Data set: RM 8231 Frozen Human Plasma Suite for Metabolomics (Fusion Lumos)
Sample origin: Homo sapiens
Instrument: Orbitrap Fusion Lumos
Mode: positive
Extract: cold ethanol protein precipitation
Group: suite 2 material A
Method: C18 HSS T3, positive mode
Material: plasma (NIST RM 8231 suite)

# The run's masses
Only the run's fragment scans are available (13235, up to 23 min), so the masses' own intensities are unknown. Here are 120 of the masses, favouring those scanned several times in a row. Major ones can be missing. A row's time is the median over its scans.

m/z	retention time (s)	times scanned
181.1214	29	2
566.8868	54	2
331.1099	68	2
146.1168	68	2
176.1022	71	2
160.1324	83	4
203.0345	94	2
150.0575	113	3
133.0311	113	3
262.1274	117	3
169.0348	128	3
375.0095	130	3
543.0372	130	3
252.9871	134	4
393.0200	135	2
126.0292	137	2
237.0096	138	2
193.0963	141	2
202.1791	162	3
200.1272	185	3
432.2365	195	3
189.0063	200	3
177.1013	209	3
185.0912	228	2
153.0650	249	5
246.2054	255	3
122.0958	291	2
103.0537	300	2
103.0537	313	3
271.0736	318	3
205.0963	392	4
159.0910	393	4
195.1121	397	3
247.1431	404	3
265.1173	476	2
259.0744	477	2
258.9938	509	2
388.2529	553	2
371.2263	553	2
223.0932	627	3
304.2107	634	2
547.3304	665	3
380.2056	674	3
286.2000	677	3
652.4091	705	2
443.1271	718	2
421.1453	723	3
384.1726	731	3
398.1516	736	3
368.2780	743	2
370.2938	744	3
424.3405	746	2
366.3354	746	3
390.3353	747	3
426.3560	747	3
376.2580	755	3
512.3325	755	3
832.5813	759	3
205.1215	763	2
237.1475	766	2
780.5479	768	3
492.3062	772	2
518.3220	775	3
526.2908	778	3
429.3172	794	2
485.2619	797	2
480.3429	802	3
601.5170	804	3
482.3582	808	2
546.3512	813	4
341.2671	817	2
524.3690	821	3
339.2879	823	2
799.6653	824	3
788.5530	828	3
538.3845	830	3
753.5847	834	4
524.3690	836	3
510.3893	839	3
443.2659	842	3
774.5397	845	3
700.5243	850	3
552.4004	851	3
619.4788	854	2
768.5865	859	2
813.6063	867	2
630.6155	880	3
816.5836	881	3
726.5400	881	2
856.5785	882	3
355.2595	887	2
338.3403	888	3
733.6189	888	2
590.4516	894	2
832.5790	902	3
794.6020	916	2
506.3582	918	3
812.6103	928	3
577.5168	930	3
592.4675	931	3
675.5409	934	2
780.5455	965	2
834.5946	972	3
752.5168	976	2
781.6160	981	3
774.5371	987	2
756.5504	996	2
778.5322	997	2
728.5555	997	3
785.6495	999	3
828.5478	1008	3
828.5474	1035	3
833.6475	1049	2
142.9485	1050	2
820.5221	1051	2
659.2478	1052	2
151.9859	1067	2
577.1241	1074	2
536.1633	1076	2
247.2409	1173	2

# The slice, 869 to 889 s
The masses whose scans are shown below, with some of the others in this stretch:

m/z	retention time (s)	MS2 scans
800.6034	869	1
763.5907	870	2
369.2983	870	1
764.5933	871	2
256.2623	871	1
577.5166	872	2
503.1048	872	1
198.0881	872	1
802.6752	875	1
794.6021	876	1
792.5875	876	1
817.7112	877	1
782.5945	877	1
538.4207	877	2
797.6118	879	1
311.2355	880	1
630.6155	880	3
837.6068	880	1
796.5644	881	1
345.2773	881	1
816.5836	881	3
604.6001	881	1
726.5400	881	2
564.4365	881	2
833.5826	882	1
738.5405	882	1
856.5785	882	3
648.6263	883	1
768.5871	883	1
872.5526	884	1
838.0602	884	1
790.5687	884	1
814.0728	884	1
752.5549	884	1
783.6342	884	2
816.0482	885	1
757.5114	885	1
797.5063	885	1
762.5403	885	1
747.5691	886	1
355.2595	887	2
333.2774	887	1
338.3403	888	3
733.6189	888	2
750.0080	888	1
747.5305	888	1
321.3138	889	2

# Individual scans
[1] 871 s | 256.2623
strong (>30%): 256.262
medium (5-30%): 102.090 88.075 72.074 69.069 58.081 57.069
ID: C16H34NO+; most likely C16H33NO as [M+H]+. No structure assigned. Confidence 0.96.
Ranked candidates for C16H33NO [M+H]+:
- Palmitamide, CCCCCCCCCCCCCCCC(N)=O, p=0.22
- 4-Dodecylmorpholine, CCCCCCCCCCCCN1CCOCC1, p=0.04
- none of these, p=0.74
Assigned peaks:
- 256.262 = C16H34NO+ precursor
- 102.090 = C5H12NO+
- 88.075 = C4H10NO+
- 69.069 = C5H9+
- 57.069 = C4H9+

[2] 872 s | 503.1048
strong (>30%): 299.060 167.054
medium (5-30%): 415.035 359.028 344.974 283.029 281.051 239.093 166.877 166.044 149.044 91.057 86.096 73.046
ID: Small ions: 149.044 C5H9O5+, 86.096 C5H12N+. No formula scored well. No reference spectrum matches.

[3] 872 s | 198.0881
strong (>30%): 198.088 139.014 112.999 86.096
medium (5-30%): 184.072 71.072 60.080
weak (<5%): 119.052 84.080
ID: Composition C6H17NO4P+; not identified further. Confidence 1.00.
Assigned peaks:
- 198.088 = C6H17NO4P+ precursor
- 184.072 = C5H15NO4P+
- 139.014 = C3H8O4P+
- 112.999 = CH6O4P+
- 86.096 = C5H12N+
- 84.080 = C5H10N+
- 60.080 = C3H10N+

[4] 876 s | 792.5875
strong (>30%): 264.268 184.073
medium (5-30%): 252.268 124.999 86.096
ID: Lipid: PC O-38:6 (C46H82NO7P, [M+H]+). Only the total of carbons and double bonds is known.
Assigned peaks:
- 264.268 = C18H34N+
- 184.073 = C5H15NO4P+
- 124.999 = C2H6O4P+
- 86.096 = C5H12N+

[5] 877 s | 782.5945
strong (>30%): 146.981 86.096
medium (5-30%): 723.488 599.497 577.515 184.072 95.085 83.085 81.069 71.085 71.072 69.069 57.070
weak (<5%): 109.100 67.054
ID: Small ions: 95.085 C7H11+, 86.096 C5H12N+, 83.085 C6H11+, 81.069 C6H9+, 71.085 C5H11+, 69.069 C5H9+, 57.070 C4H9+. No formula scored well. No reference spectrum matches.

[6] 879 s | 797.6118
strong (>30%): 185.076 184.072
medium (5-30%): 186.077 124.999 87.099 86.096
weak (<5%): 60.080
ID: Best ion formula, uncertain: C45H86N2O7P+. This ion alone may not settle the call. Confidence 0.69.
Assigned peaks:
- 184.072 = C5H15NO4P+
- 124.999 = C2H6O4P+
- 86.096 = C5H12N+
- 60.080 = C3H10N+

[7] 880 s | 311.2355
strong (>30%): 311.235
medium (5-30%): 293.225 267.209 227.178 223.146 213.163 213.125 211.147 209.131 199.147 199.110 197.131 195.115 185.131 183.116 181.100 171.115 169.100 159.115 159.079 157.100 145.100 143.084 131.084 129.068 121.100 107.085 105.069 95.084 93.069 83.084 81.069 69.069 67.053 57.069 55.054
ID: Composition C22H31O+; not identified further. Confidence 0.99.
Assigned peaks:
- 311.235 = C22H31O+ precursor
- 293.225 = C22H29+
- 267.209 = C20H27+
- 227.178 = C17H23+
- 223.146 = C17H19+
- 213.163 = C16H21+
- 213.125 = C15H17O+
- 211.147 = C16H19+
- 209.131 = C16H17+
- 199.147 = C15H19+
- 199.110 = C14H15O+
- 197.131 = C15H17+
- 195.115 = C15H15+
- 185.131 = C14H17+
- 183.116 = C14H15+
- 181.100 = C14H13+
- 171.115 = C13H15+
- 169.100 = C13H13+
- 159.115 = C12H15+
- 159.079 = C11H11O+
- 157.100 = C12H13+
- 145.100 = C11H13+
- 143.084 = C11H11+
- 131.084 = C10H11+
- 129.068 = C10H9+
- 121.100 = C9H13+
- 107.085 = C8H11+
- 105.069 = C8H9+
- 95.084 = C7H11+
- 93.069 = C7H9+
- 83.084 = C6H11+
- 81.069 = C6H9+
- 69.069 = C5H9+
- 67.053 = C5H7+
- 57.069 = C4H9+
- 55.054 = C4H7+

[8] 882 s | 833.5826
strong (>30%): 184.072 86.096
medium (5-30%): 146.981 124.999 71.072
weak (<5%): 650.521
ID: Composition C46H84NNaO8P+; not identified further. Confidence 0.91. Likely class: Glycerophospholipids. What was isolated is the M+1 isotope of that ion.

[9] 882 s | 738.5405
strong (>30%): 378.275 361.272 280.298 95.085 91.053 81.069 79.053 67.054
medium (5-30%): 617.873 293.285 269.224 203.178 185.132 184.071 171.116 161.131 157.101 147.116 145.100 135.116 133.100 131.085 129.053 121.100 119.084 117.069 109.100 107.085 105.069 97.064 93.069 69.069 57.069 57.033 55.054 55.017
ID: Composition C42H77NO7P+; not identified further. Confidence 1.00. Likely class: Glycerophospholipids.
Assigned peaks:
- 361.272 = C23H37O3+
- 280.298 = C19H38N+
- 269.224 = C20H29+
- 203.178 = C15H23+
- 184.071 = C5H15NO4P+
- 171.116 = C13H15+
- 161.131 = C12H17+
- 157.101 = C12H13+
- 147.116 = C11H15+
- 145.100 = C11H13+
- 135.116 = C10H15+
- 133.100 = C10H13+
- 131.085 = C10H11+
- 129.053 = C6H9O3+
- 121.100 = C9H13+
- 119.084 = C9H11+
- 117.069 = C9H9+
- 109.100 = C8H13+
- 107.085 = C8H11+
- 105.069 = C8H9+
- 97.064 = C6H9O+
- 95.085 = C7H11+
- 93.069 = C7H9+
- 91.053 = C7H7+
- 81.069 = C6H9+
- 79.053 = C6H7+
- 69.069 = C5H9+
- 67.054 = C5H7+
- 57.069 = C4H9+
- 57.033 = C3H5O+
- 55.054 = C4H7+
- 55.017 = C3H3O+

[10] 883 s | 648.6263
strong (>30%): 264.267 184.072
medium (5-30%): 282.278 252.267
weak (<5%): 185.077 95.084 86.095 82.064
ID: Cer 18:1;O2/24:1, C42H81NO3, [M+H]+; ceramide by its class-specific fragments.
Assigned peaks:
- 264.267 = C18H34N+
- 252.267 = C17H34N+
- 95.084 = C7H11+
- 82.064 = C5H8N+

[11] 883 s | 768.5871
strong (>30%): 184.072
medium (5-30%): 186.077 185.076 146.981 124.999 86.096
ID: Composition C44H83NO7P+; not identified further. Confidence 0.96. Likely class: Glycerophospholipids.
Assigned peaks:
- 184.072 = C5H15NO4P+
- 124.999 = C2H6O4P+
- 86.096 = C5H12N+

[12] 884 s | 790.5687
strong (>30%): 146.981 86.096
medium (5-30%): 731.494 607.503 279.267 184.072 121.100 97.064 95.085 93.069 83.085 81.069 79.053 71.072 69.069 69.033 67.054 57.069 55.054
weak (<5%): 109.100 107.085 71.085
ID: Tentatively the lipid PC O-36:4 (C44H82NO7P, [M+Na]+). Confidence 0.52.
Assigned peaks:
- 731.494 = C41H73NaO7P+
- 279.267 = C19H35O+
- 146.981 = C2H5NaO4P+
- 121.100 = C9H13+
- 109.100 = C8H13+
- 107.085 = C8H11+
- 97.064 = C6H9O+
- 95.085 = C7H11+
- 93.069 = C7H9+
- 86.096 = C5H12N+
- 83.085 = C6H11+
- 81.069 = C6H9+
- 79.053 = C6H7+
- 71.085 = C5H11+
- 69.069 = C5H9+
- 69.033 = C4H5O+
- 67.054 = C5H7+
- 57.069 = C4H9+
- 55.054 = C4H7+

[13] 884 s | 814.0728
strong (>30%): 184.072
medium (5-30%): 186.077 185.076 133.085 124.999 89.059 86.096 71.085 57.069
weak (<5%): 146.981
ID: Small ions: 133.085 C6H13O3+, 89.059 C4H9O2+, 86.096 C5H12N+, 71.085 C5H11+, 57.069 C4H9+. Often a marker: 89.059 (polyethylene glycol unit); isomers are possible. No formula scored well. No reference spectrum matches.

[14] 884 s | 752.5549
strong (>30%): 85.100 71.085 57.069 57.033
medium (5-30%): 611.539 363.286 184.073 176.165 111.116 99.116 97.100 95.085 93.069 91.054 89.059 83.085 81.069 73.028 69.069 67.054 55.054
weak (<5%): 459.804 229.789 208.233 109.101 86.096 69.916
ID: Composition C43H79NO7P+; not identified further. Confidence 0.92. Likely class: Glycerophospholipids.
Assigned peaks:
- 363.286 = C23H39O3+
- 111.116 = C8H15+
- 109.101 = C8H13+
- 99.116 = C7H15+
- 97.100 = C7H13+
- 95.085 = C7H11+
- 93.069 = C7H9+
- 91.054 = C7H7+
- 86.096 = C5H12N+
- 85.100 = C6H13+
- 83.085 = C6H11+
- 81.069 = C6H9+
- 73.028 = C3H5O2+
- 71.085 = C5H11+
- 69.069 = C5H9+
- 67.054 = C5H7+
- 57.069 = C4H9+
- 57.033 = C3H5O+
- 55.054 = C4H7+

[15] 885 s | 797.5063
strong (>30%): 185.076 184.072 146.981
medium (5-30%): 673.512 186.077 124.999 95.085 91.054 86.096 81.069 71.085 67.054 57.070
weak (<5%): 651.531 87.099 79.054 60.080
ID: Small ions: 95.085 C7H11+, 91.054 C7H7+, 86.096 C5H12N+, 81.069 C6H9+, 71.085 C5H11+, 67.054 C5H7+, 57.070 C4H9+. No formula scored well. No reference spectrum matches.

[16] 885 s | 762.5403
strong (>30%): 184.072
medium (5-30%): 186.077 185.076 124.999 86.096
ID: ether phosphatidylcholine; PC O-36:7; C44H76NO7P; [M+H]+.
Assigned peaks:
- 184.072 = C5H15NO4P+
- 124.999 = C2H6O4P+
- 86.096 = C5H12N+

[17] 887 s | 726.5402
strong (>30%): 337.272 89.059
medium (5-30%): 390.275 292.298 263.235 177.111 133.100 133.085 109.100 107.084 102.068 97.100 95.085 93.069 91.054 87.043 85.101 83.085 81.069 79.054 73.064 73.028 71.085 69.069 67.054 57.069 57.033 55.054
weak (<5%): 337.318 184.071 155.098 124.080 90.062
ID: Composition C41H77NO7P+; not identified further. Confidence 1.00. Likely class: Glycerophospholipids.
Assigned peaks:
- 337.272 = C21H37O3+
- 292.298 = C20H38N+
- 263.235 = C18H31O+
- 184.071 = C5H15NO4P+
- 133.100 = C10H13+
- 109.100 = C8H13+
- 107.084 = C8H11+
- 97.100 = C7H13+
- 95.085 = C7H11+
- 93.069 = C7H9+
- 91.054 = C7H7+
- 87.043 = C4H7O2+
- 85.101 = C6H13+
- 83.085 = C6H11+
- 81.069 = C6H9+
- 79.054 = C6H7+
- 73.064 = C4H9O+
- 73.028 = C3H5O2+
- 71.085 = C5H11+
- 69.069 = C5H9+
- 67.054 = C5H7+
- 57.069 = C4H9+
- 57.033 = C3H5O+
- 55.054 = C4H7+

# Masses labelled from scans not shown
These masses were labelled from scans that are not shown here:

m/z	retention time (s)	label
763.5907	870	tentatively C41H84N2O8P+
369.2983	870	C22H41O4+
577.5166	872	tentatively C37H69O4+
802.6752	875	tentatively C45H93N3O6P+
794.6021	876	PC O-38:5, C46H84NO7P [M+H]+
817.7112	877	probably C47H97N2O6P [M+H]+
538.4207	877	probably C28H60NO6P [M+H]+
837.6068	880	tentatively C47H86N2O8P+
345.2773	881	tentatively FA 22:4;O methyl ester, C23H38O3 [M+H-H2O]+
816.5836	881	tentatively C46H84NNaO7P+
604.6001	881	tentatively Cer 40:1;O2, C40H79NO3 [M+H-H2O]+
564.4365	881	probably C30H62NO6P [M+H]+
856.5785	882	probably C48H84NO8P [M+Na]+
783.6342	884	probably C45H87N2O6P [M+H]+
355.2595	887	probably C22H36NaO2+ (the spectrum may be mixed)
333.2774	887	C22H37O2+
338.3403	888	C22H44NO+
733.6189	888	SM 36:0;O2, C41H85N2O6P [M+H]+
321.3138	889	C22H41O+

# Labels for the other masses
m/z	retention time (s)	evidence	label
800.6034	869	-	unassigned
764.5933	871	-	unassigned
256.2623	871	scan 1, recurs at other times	probably C16H33NO [M+H]+ (perhaps background, or a peak's tail)
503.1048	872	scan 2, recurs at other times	unassigned (perhaps background, or a peak's tail)
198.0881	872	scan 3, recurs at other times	C6H17NO4P+ (perhaps background, or a peak's tail)
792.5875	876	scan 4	PC O-38:6, C46H82NO7P [M+H]+
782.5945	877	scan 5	unassigned
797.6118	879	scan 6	tentatively C45H86N2O7P+
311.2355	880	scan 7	C22H31O+
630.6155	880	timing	probably [M+H-H2O]+ of the molecule that gives 648.6263 (Cer 18:1;O2/24:1)
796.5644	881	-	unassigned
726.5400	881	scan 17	C41H77NO7P+
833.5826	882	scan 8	perhaps an isotope peak of C46H84NNaO8P+
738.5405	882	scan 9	C42H77NO7P+
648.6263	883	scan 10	Cer 18:1;O2/24:1, C42H81NO3 [M+H]+
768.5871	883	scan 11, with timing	probably [M+H]+ of the molecule that gives 790.5687 (tentatively PC O-36:4)
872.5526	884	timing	probably [M+K]+ of the molecule that gives 856.5785 (C48H84NO8P)
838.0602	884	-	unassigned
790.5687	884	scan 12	tentatively PC O-36:4, C44H82NO7P [M+Na]+
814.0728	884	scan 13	unassigned
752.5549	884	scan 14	C43H79NO7P+
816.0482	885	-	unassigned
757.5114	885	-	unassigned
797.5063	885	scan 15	unassigned
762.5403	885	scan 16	PC O-36:7, C44H76NO7P [M+H]+
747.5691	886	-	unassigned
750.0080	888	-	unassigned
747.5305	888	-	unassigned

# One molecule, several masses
- At 882 s, 2 masses probably come from one molecule, C48H84NO8P: 856.5785 [M+Na]+ and 872.5526 [M+K]+.
- At 883 s, 2 masses probably come from one molecule, Cer 18:1;O2/24:1 (C42H81NO3): 648.6263 [M+H]+ and 630.6155 [M+H-H2O]+.
- At 884 s, 2 masses probably come from one molecule, tentatively PC O-36:4 (C44H82NO7P): 790.5687 [M+Na]+ and 768.5871 [M+H]+.